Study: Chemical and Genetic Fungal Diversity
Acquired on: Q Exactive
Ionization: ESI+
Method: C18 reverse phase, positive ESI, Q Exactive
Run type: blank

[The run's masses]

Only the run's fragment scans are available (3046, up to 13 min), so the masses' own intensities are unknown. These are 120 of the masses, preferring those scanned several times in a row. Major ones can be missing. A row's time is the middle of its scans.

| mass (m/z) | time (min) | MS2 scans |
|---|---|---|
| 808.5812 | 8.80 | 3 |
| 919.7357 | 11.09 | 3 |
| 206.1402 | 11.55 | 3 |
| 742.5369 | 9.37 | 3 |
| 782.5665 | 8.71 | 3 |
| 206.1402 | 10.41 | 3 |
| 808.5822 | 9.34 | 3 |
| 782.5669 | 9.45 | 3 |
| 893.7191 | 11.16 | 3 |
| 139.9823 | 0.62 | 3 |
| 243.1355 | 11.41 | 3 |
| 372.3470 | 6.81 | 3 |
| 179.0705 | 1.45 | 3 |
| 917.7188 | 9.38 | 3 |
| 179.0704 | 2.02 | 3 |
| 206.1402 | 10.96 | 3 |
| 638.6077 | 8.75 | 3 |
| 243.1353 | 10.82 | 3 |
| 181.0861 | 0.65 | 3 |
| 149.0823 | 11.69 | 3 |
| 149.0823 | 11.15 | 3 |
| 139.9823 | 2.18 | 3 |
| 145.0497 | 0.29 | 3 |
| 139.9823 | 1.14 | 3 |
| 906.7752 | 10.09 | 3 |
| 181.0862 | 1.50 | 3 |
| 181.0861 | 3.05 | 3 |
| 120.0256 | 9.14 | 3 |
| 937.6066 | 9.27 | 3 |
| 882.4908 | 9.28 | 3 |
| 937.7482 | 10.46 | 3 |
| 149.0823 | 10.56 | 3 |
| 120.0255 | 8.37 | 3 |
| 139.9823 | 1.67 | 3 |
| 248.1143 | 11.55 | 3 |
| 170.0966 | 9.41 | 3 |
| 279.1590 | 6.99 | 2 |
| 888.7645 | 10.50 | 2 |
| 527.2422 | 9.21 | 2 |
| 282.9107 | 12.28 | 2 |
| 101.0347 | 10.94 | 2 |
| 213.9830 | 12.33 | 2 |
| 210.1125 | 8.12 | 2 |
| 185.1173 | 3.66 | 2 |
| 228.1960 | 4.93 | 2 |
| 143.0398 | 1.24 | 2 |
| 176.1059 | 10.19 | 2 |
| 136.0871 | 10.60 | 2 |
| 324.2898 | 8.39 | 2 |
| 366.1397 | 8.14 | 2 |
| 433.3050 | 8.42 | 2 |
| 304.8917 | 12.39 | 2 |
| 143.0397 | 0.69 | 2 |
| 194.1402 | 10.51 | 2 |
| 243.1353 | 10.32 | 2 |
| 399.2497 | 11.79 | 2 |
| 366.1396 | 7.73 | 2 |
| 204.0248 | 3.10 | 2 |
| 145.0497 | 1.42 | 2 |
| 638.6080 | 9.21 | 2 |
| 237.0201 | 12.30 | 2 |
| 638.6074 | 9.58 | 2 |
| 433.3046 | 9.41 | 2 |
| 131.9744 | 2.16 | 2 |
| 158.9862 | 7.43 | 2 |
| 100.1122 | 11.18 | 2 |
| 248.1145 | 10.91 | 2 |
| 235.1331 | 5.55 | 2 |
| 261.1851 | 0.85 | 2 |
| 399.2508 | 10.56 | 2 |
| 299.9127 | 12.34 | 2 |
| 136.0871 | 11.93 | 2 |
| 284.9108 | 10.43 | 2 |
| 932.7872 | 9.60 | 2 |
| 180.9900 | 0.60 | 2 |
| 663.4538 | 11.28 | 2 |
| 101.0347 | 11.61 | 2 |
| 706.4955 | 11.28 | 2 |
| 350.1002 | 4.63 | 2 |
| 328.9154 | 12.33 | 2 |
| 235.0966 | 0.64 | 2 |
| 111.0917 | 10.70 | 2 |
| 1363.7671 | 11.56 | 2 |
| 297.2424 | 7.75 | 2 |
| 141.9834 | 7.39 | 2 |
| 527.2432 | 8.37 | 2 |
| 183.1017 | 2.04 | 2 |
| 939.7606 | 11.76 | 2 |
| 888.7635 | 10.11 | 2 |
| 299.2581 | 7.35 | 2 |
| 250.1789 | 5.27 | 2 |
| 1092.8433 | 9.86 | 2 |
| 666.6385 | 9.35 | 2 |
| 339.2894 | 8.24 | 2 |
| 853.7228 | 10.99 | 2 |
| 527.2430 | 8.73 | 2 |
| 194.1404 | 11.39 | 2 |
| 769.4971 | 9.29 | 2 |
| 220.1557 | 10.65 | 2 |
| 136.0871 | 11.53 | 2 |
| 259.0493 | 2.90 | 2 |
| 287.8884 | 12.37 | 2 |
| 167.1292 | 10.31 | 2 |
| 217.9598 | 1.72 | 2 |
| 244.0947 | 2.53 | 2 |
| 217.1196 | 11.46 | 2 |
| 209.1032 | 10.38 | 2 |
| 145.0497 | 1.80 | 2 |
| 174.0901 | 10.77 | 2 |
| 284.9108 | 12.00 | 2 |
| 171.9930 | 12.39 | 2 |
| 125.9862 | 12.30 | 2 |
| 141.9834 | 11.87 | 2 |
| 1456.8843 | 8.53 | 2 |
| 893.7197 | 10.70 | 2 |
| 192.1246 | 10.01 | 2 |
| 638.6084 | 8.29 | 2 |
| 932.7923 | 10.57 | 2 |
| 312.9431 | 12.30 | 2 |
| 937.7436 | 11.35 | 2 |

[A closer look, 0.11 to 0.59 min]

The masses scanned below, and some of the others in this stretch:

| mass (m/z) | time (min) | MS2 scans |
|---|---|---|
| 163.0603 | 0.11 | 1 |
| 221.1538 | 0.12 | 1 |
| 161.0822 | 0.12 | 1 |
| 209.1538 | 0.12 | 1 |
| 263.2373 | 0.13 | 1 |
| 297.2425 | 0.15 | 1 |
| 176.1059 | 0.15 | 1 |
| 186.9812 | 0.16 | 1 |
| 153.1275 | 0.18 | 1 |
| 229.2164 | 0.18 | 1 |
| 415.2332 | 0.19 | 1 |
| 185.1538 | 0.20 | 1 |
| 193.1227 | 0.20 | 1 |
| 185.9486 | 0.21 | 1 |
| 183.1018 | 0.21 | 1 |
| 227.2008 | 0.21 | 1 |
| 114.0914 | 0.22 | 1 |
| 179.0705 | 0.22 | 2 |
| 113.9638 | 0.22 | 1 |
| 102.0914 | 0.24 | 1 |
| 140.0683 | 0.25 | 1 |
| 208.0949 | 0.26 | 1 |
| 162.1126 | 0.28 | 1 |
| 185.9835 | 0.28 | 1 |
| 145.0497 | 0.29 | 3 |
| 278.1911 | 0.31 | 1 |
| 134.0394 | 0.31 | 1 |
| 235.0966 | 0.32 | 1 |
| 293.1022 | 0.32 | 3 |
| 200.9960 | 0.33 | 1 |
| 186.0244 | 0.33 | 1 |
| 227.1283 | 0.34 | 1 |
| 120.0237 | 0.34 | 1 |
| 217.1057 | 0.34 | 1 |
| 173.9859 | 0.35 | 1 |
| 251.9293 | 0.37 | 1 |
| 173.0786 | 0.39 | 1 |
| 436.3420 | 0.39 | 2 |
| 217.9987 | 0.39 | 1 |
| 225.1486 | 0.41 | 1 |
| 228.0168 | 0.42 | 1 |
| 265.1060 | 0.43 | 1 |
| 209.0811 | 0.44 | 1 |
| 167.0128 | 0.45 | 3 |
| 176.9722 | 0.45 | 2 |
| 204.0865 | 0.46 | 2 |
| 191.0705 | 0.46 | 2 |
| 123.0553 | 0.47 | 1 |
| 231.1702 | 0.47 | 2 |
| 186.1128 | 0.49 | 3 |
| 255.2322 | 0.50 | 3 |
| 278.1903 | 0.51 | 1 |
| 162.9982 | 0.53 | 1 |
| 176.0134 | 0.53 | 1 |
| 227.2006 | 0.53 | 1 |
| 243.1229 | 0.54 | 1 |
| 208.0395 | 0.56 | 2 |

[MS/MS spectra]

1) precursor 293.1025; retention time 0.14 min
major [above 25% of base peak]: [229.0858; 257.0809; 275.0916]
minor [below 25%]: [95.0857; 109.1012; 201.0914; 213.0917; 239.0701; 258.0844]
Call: C15H16O6, [M+H]+: Altenuene or an isomer (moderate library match). COc1cc(O)c2c(c1)C1=CC(O)C(O)CC1(C)OC2=O. Compound class: Organoheterocyclic compounds > Benzopyrans.
Peak formulas, by exact mass: m/z 275.0916 C15H15O5+ (loss of H2O) | m/z 257.0809 C15H13O4+ (loss of 2 H2O) | m/z 239.0701 C15H11O3+ (loss of 3 H2O) | m/z 229.0858 C14H13O3+ (loss of CH2O2 + H2O) | m/z 213.0917 C14H13O2+ (loss of CH4O4) | m/z 201.0914 C13H13O2+ (loss of C2H4O4)

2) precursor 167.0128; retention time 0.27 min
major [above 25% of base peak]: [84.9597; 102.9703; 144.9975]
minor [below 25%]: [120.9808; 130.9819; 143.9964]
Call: Reads as inorganic or metal-containing ion.

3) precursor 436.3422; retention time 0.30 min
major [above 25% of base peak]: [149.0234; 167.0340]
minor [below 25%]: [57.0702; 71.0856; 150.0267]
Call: Likely formula C26H42O4 ([M+NH4]+, ion C26H46NO4+). Class: Benzene and substituted derivatives.
Peak formulas, by exact mass: m/z 167.0340 C8H7O4+ | m/z 149.0234 C8H5O3+ | m/z 71.0856 C5H11+ | m/z 57.0702 C4H9+
Chance of each structure for C26H42O4 [M+NH4]+: 0.11 Dinonyl phthalate, CCCCCCCCCOC(=O)c1ccccc1C(=O)OCCCCCCCCC | 0.05 Octyl decyl phthalate, CCCCCCCCCCOC(=O)c1ccccc1C(=O)OCCCCCCCC | 0.04 1-O-heptyl 2-O-undecyl benzene-1,2-dicarboxylate, CCCCCCCCCCCOC(=O)c1ccccc1C(=O)OCCCCCCC | 0.03 bis(2-ethylheptyl) benzene-1,2-dicarboxylate, CCCCCC(CC)COC(=O)c1ccccc1C(=O)OCC(CC)CCCCC | 0.77 not listed

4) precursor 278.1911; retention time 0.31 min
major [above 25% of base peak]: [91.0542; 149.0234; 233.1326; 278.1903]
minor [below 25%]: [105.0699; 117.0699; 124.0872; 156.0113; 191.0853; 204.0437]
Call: Composition C20H24N+; not identified further. Class: Dibenzocycloheptenes.
Peak formulas, by exact mass: m/z 278.1903 precursor | m/z 233.1326 C18H17+ (loss of C2H7N) | m/z 191.0853 C15H11+ (loss of C5H13N) | m/z 117.0699 C9H9+ | m/z 105.0699 C8H9+ | m/z 91.0542 C7H7+

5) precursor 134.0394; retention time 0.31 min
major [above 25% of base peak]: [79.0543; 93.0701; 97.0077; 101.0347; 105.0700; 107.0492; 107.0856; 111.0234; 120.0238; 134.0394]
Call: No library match. No confident formula.

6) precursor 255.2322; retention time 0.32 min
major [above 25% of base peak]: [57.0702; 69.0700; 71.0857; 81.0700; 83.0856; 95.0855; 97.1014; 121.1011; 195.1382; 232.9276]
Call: Composition C16H31O2+; not identified further. Class: Fatty Acyls.
Peak formulas, by exact mass: m/z 121.1011 C9H13+ | m/z 97.1014 C7H13+ | m/z 95.0855 C7H11+ | m/z 83.0856 C6H11+ | m/z 81.0700 C6H9+ | m/z 71.0857 C5H11+ | m/z 69.0700 C5H9+ | m/z 57.0702 C4H9+

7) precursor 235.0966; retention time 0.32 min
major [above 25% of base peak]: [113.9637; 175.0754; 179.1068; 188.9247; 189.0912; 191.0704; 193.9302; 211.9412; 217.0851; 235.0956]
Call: Composition C13H15O4+; not identified further.

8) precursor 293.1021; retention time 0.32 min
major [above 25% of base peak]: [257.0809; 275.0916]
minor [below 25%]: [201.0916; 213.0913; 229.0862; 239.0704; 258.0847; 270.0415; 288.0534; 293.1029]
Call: Neutral formula C15H16O6 ([M+H]+); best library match Altenuene, SMILES O(C)c1cc(O)c2c(c1)C1=CC(O)C(O)CC1(C)OC2=O. Compound class: Organoheterocyclic compounds > Benzopyrans.
Peak formulas, by exact mass: m/z 293.1029 precursor | m/z 275.0916 C15H15O5+ (loss of H2O) | m/z 257.0809 C15H13O4+ (loss of 2 H2O) | m/z 239.0704 C15H11O3+ (loss of 3 H2O) | m/z 229.0862 C14H13O3+ (loss of CH2O2 + H2O) | m/z 213.0913 C14H13O2+ (loss of CH4O4)

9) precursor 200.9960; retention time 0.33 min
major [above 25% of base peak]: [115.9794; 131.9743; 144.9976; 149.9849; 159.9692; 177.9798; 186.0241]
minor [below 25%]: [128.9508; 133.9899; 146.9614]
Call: Reads as inorganic or metal-containing ion.

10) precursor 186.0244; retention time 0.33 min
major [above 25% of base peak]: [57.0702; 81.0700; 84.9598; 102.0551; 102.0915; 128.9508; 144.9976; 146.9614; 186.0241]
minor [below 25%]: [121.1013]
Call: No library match. No confident formula.

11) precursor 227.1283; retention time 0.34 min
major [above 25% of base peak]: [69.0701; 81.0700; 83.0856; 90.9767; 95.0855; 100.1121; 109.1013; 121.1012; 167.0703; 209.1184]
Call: Likely formula C12H18O4 ([M+H]+, ion C12H19O4+). A better scan would help confirm this.
Peak formulas, by exact mass: m/z 167.0703 C9H11O3+ (loss of C3H8O) | m/z 121.1012 C9H13+ | m/z 109.1013 C8H13+ | m/z 95.0855 C7H11+ | m/z 83.0856 C6H11+ | m/z 81.0700 C6H9+ | m/z 69.0701 C5H9+

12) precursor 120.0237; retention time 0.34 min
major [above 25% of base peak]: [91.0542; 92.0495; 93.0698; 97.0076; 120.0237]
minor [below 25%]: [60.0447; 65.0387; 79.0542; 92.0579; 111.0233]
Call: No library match. No confident formula. By mass alone: 60.0447 C2H6NO+.

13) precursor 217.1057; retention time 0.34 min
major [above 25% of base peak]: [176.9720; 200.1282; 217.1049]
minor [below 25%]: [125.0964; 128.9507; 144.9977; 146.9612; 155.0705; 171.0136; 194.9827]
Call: Best ion formula, uncertain: C9H14N4NaO+. The call may need more than this one scan.

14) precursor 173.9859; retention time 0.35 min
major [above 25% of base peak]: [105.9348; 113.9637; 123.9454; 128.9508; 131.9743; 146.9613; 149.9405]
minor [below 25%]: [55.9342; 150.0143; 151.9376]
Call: Reads as inorganic or metal-containing ion.

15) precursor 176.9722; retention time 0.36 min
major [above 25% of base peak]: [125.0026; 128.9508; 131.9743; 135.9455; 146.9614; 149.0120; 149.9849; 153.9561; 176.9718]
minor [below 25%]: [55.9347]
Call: Reads as inorganic or metal-containing ion.

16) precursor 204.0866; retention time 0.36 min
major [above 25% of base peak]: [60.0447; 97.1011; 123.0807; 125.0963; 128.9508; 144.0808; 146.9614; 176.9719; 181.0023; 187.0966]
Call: Best ion formula, uncertain: C8H14NO5+.

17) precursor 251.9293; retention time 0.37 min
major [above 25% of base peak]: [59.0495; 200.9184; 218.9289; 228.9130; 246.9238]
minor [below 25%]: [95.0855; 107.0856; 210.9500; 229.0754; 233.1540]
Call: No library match. No confident formula.

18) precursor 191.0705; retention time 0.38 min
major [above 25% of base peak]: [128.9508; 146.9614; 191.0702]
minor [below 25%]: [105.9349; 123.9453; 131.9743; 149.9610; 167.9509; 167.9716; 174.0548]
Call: Best ion formula, uncertain: C11H11O3+. A better scan would help confirm this.

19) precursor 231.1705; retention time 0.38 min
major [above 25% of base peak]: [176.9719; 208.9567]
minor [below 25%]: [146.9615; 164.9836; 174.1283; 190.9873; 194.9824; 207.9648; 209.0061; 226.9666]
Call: Composition C11H23N2O3+; not identified further. A better scan would help confirm this. Much of the strong signal is not assigned to this ion.

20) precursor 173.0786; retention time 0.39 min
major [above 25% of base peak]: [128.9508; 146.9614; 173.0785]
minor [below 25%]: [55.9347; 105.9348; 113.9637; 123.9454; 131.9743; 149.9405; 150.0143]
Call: Reads as inorganic or metal-containing ion. A better scan would help confirm this.

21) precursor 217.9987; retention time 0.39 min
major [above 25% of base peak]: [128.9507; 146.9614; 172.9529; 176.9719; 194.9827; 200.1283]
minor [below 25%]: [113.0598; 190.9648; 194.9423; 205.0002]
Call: Reads as inorganic or metal-containing ion.

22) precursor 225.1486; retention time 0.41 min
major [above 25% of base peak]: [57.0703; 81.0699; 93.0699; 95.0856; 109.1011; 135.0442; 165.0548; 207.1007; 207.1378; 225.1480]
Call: Composition C13H21O3+; not identified further.
Peak formulas, by exact mass: m/z 225.1480 precursor | m/z 207.1378 C13H19O2+ (loss of H2O) | m/z 109.1011 C8H13+ | m/z 95.0856 C7H11+ | m/z 93.0699 C7H9+ | m/z 81.0699 C6H9+ | m/z 57.0703 C4H9+
Chance of each structure for C13H20O3 [M+H]+: 0.14 Cadopherone D, CCC(C)C1=C2C(=O)OCC2C(C)C(C)O1 | 0.86 not listed

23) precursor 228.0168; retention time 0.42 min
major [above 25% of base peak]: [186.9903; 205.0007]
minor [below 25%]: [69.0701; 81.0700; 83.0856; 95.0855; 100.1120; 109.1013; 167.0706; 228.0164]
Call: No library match. No confident formula.

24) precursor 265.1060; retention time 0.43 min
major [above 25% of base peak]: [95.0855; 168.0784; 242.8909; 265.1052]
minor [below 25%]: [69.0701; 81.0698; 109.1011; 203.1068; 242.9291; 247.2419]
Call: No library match. No confident formula. By mass alone: 109.1011 C8H13+, 95.0855 C7H11+, 81.0698 C6H9+, 69.0701 C5H9+.

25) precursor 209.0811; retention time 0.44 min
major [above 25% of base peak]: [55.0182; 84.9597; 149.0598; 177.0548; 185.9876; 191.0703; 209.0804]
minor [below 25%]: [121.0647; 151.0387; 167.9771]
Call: Composition C11H13O4+; not identified further.
Peak formulas, by exact mass: m/z 209.0804 precursor | m/z 191.0703 C11H11O3+ (loss of H2O) | m/z 177.0548 C10H9O3+ (loss of CH4O) | m/z 151.0387 C8H7O3+ (loss of C3H6O) | m/z 149.0598 C9H9O2+ (loss of C2H4O2) | m/z 121.0647 C8H9O+ (loss of C3H4O3) | m/z 55.0182 C3H3O+

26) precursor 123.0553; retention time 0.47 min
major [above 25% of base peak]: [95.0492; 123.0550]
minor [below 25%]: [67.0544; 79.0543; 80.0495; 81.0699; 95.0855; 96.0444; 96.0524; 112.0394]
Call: Composition C6H7N2O+; not identified further.

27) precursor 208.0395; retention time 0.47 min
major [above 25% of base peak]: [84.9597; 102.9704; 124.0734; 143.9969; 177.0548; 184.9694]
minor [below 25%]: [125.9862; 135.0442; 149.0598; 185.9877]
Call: Reads as inorganic or metal-containing ion. A better scan would help confirm this.

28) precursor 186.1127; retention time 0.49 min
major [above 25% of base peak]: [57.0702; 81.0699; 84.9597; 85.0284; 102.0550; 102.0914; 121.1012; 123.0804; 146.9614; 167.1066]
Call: Likely formula C9H15NO3 ([M+H]+, ion C9H16NO3+).
Peak formulas, by exact mass: m/z 123.0804 C8H11O+ (loss of CH5NO2) | m/z 102.0914 C5H12NO+ (loss of C4H4O2) | m/z 102.0550 C4H8NO2+ (loss of C5H8O) | m/z 85.0284 C4H5O2+ | m/z 81.0699 C6H9+ | m/z 57.0702 C4H9+
Chance of each structure for C9H15NO3 [M+H]+: 0.04 2-methyl-N-(3-oxobutanoyl)butanamide, CCC(C)C(=O)NC(=O)CC(C)=O | 0.03 N-(3-oxobutanoyl)pentanamide, CCCCC(=O)NC(=O)CC(C)=O | 0.03 CC(=O)CC(=O)NC(=O)CC(C)C (in silico) | 0.90 not listed

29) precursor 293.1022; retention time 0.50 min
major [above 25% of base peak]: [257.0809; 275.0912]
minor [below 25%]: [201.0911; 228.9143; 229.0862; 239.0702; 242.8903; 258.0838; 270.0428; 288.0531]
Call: Level 3: C15H16O6 | [M+H]+ | Altenuene or isomer | C1(=O)OC2(C)CC(O)C(O)C=C2c2cc(OC)cc(O)c21. Class: Benzopyrans.
Peak formulas, by exact mass: m/z 275.0912 C15H15O5+ (loss of H2O) | m/z 257.0809 C15H13O4+ (loss of 2 H2O) | m/z 239.0702 C15H11O3+ (loss of 3 H2O) | m/z 229.0862 C14H13O3+ (loss of CH2O2 + H2O) | m/z 201.0911 C13H13O2+ (loss of C2H4O4)

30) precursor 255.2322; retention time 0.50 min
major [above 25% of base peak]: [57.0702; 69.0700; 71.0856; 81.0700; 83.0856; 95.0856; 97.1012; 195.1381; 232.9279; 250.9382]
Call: Composition C16H31O2+; not identified further. Class: Fatty Acyls.
Peak formulas, by exact mass: m/z 97.1012 C7H13+ | m/z 95.0856 C7H11+ | m/z 83.0856 C6H11+ | m/z 81.0700 C6H9+ | m/z 71.0856 C5H11+ | m/z 69.0700 C5H9+ | m/z 57.0702 C4H9+

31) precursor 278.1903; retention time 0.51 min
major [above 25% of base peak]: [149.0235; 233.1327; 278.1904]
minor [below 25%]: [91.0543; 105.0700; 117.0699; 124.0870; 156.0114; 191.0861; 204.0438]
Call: Composition C20H24N+; not identified further. Class: Dibenzocycloheptenes.
Peak formulas, by exact mass: m/z 278.1904 precursor | m/z 233.1327 C18H17+ (loss of C2H7N) | m/z 191.0861 C15H11+ (loss of C5H13N) | m/z 117.0699 C9H9+ | m/z 105.0700 C8H9+ | m/z 91.0543 C7H7+

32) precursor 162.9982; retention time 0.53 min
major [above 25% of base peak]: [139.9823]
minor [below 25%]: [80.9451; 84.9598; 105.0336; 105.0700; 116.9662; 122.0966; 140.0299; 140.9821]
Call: Reads as inorganic or metal-containing ion. A better scan would help confirm this.

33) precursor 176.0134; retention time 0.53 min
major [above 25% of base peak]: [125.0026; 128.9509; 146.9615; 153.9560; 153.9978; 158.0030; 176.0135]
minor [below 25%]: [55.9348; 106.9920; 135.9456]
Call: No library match. No confident formula. Mass differences fit H2O to 158.0030.

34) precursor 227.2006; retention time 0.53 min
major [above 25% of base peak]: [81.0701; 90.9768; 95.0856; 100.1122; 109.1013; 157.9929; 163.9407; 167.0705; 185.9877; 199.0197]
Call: Likely formula C14H26O2 ([M+H]+, ion C14H27O2+). Much of the strong signal is not assigned to this ion.

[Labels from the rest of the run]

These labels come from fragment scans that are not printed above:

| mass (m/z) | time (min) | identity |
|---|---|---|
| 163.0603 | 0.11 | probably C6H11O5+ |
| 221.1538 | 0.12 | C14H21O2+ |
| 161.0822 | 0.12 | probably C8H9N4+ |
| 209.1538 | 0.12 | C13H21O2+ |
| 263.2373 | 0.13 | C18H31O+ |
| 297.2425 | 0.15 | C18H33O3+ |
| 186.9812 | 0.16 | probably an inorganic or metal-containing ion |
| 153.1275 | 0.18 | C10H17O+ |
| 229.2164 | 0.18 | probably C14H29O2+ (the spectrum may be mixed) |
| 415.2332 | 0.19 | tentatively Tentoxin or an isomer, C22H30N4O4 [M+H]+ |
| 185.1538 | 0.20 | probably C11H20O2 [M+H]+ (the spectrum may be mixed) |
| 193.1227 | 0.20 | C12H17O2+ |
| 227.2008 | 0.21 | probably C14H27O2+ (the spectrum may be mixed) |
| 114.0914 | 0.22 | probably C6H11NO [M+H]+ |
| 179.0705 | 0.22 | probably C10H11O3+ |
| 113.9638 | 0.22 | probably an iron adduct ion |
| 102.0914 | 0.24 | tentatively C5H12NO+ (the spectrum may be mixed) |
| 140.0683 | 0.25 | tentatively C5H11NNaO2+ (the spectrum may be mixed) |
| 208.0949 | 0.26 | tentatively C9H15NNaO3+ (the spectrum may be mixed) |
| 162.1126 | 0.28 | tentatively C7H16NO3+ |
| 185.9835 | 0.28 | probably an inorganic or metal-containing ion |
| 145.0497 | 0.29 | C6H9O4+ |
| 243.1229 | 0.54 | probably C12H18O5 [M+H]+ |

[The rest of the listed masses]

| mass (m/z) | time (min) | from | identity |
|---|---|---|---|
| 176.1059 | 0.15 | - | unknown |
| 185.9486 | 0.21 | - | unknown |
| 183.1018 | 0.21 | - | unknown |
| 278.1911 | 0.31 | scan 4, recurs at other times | C20H24N+ (perhaps background, or a peak's tail) |
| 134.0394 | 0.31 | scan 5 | unknown |
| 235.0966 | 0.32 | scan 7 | probably C13H15O4+ |
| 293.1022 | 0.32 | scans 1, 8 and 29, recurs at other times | putatively Altenuene, C15H16O6 [M+H]+ (perhaps background, or a peak's tail) |
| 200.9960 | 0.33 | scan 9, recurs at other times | probably an inorganic or metal-containing ion (perhaps background, or a peak's tail) |
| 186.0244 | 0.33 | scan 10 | unknown |
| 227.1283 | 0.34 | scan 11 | probably C12H18O4 [M+H]+ |
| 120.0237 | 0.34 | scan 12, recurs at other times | unknown (perhaps background, or a peak's tail) |
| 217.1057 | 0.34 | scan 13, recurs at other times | tentatively C9H14N4NaO+ (perhaps background, or a peak's tail) |
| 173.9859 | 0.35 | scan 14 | probably an inorganic or metal-containing ion |
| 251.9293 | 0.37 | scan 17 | unknown |
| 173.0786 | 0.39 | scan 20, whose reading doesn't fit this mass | unknown |
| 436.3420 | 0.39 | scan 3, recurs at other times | probably C26H42O4 [M+NH4]+ (perhaps background, or a peak's tail) |
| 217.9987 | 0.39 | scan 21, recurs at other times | probably an inorganic or metal-containing ion (perhaps background, or a peak's tail) |
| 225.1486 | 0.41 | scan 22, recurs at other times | C13H21O3+ (perhaps background, or a peak's tail) |
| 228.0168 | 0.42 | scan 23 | unknown |
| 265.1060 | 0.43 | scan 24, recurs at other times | unknown (perhaps background, or a peak's tail) |
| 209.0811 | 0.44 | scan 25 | C11H13O4+ |
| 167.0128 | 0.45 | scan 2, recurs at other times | probably an inorganic or metal-containing ion (perhaps background, or a peak's tail) |
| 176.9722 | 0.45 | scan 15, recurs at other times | probably an inorganic or metal-containing ion (perhaps background, or a peak's tail) |
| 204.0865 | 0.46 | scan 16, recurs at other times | tentatively C8H14NO5+ (perhaps background, or a peak's tail) |
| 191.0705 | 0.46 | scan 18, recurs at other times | tentatively C11H11O3+ (perhaps background, or a peak's tail) |
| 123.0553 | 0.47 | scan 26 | probably C6H7N2O+ |
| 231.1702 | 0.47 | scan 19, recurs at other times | probably C11H23N2O3+ (the spectrum may be mixed) (perhaps background, or a peak's tail) |
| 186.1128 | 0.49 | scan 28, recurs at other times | probably C9H15NO3 [M+H]+ (perhaps background, or a peak's tail) |
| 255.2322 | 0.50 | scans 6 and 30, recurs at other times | C16H31O2+ (perhaps background, or a peak's tail) |
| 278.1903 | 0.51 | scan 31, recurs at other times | C20H24N+ (perhaps background, or a peak's tail) |
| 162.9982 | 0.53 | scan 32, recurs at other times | probably an inorganic or metal-containing ion (perhaps background, or a peak's tail) |
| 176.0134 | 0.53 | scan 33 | unknown |
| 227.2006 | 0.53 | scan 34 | probably C14H26O2 [M+H]+ (the spectrum may be mixed) |
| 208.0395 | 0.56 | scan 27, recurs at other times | probably an inorganic or metal-containing ion (perhaps background, or a peak's tail) |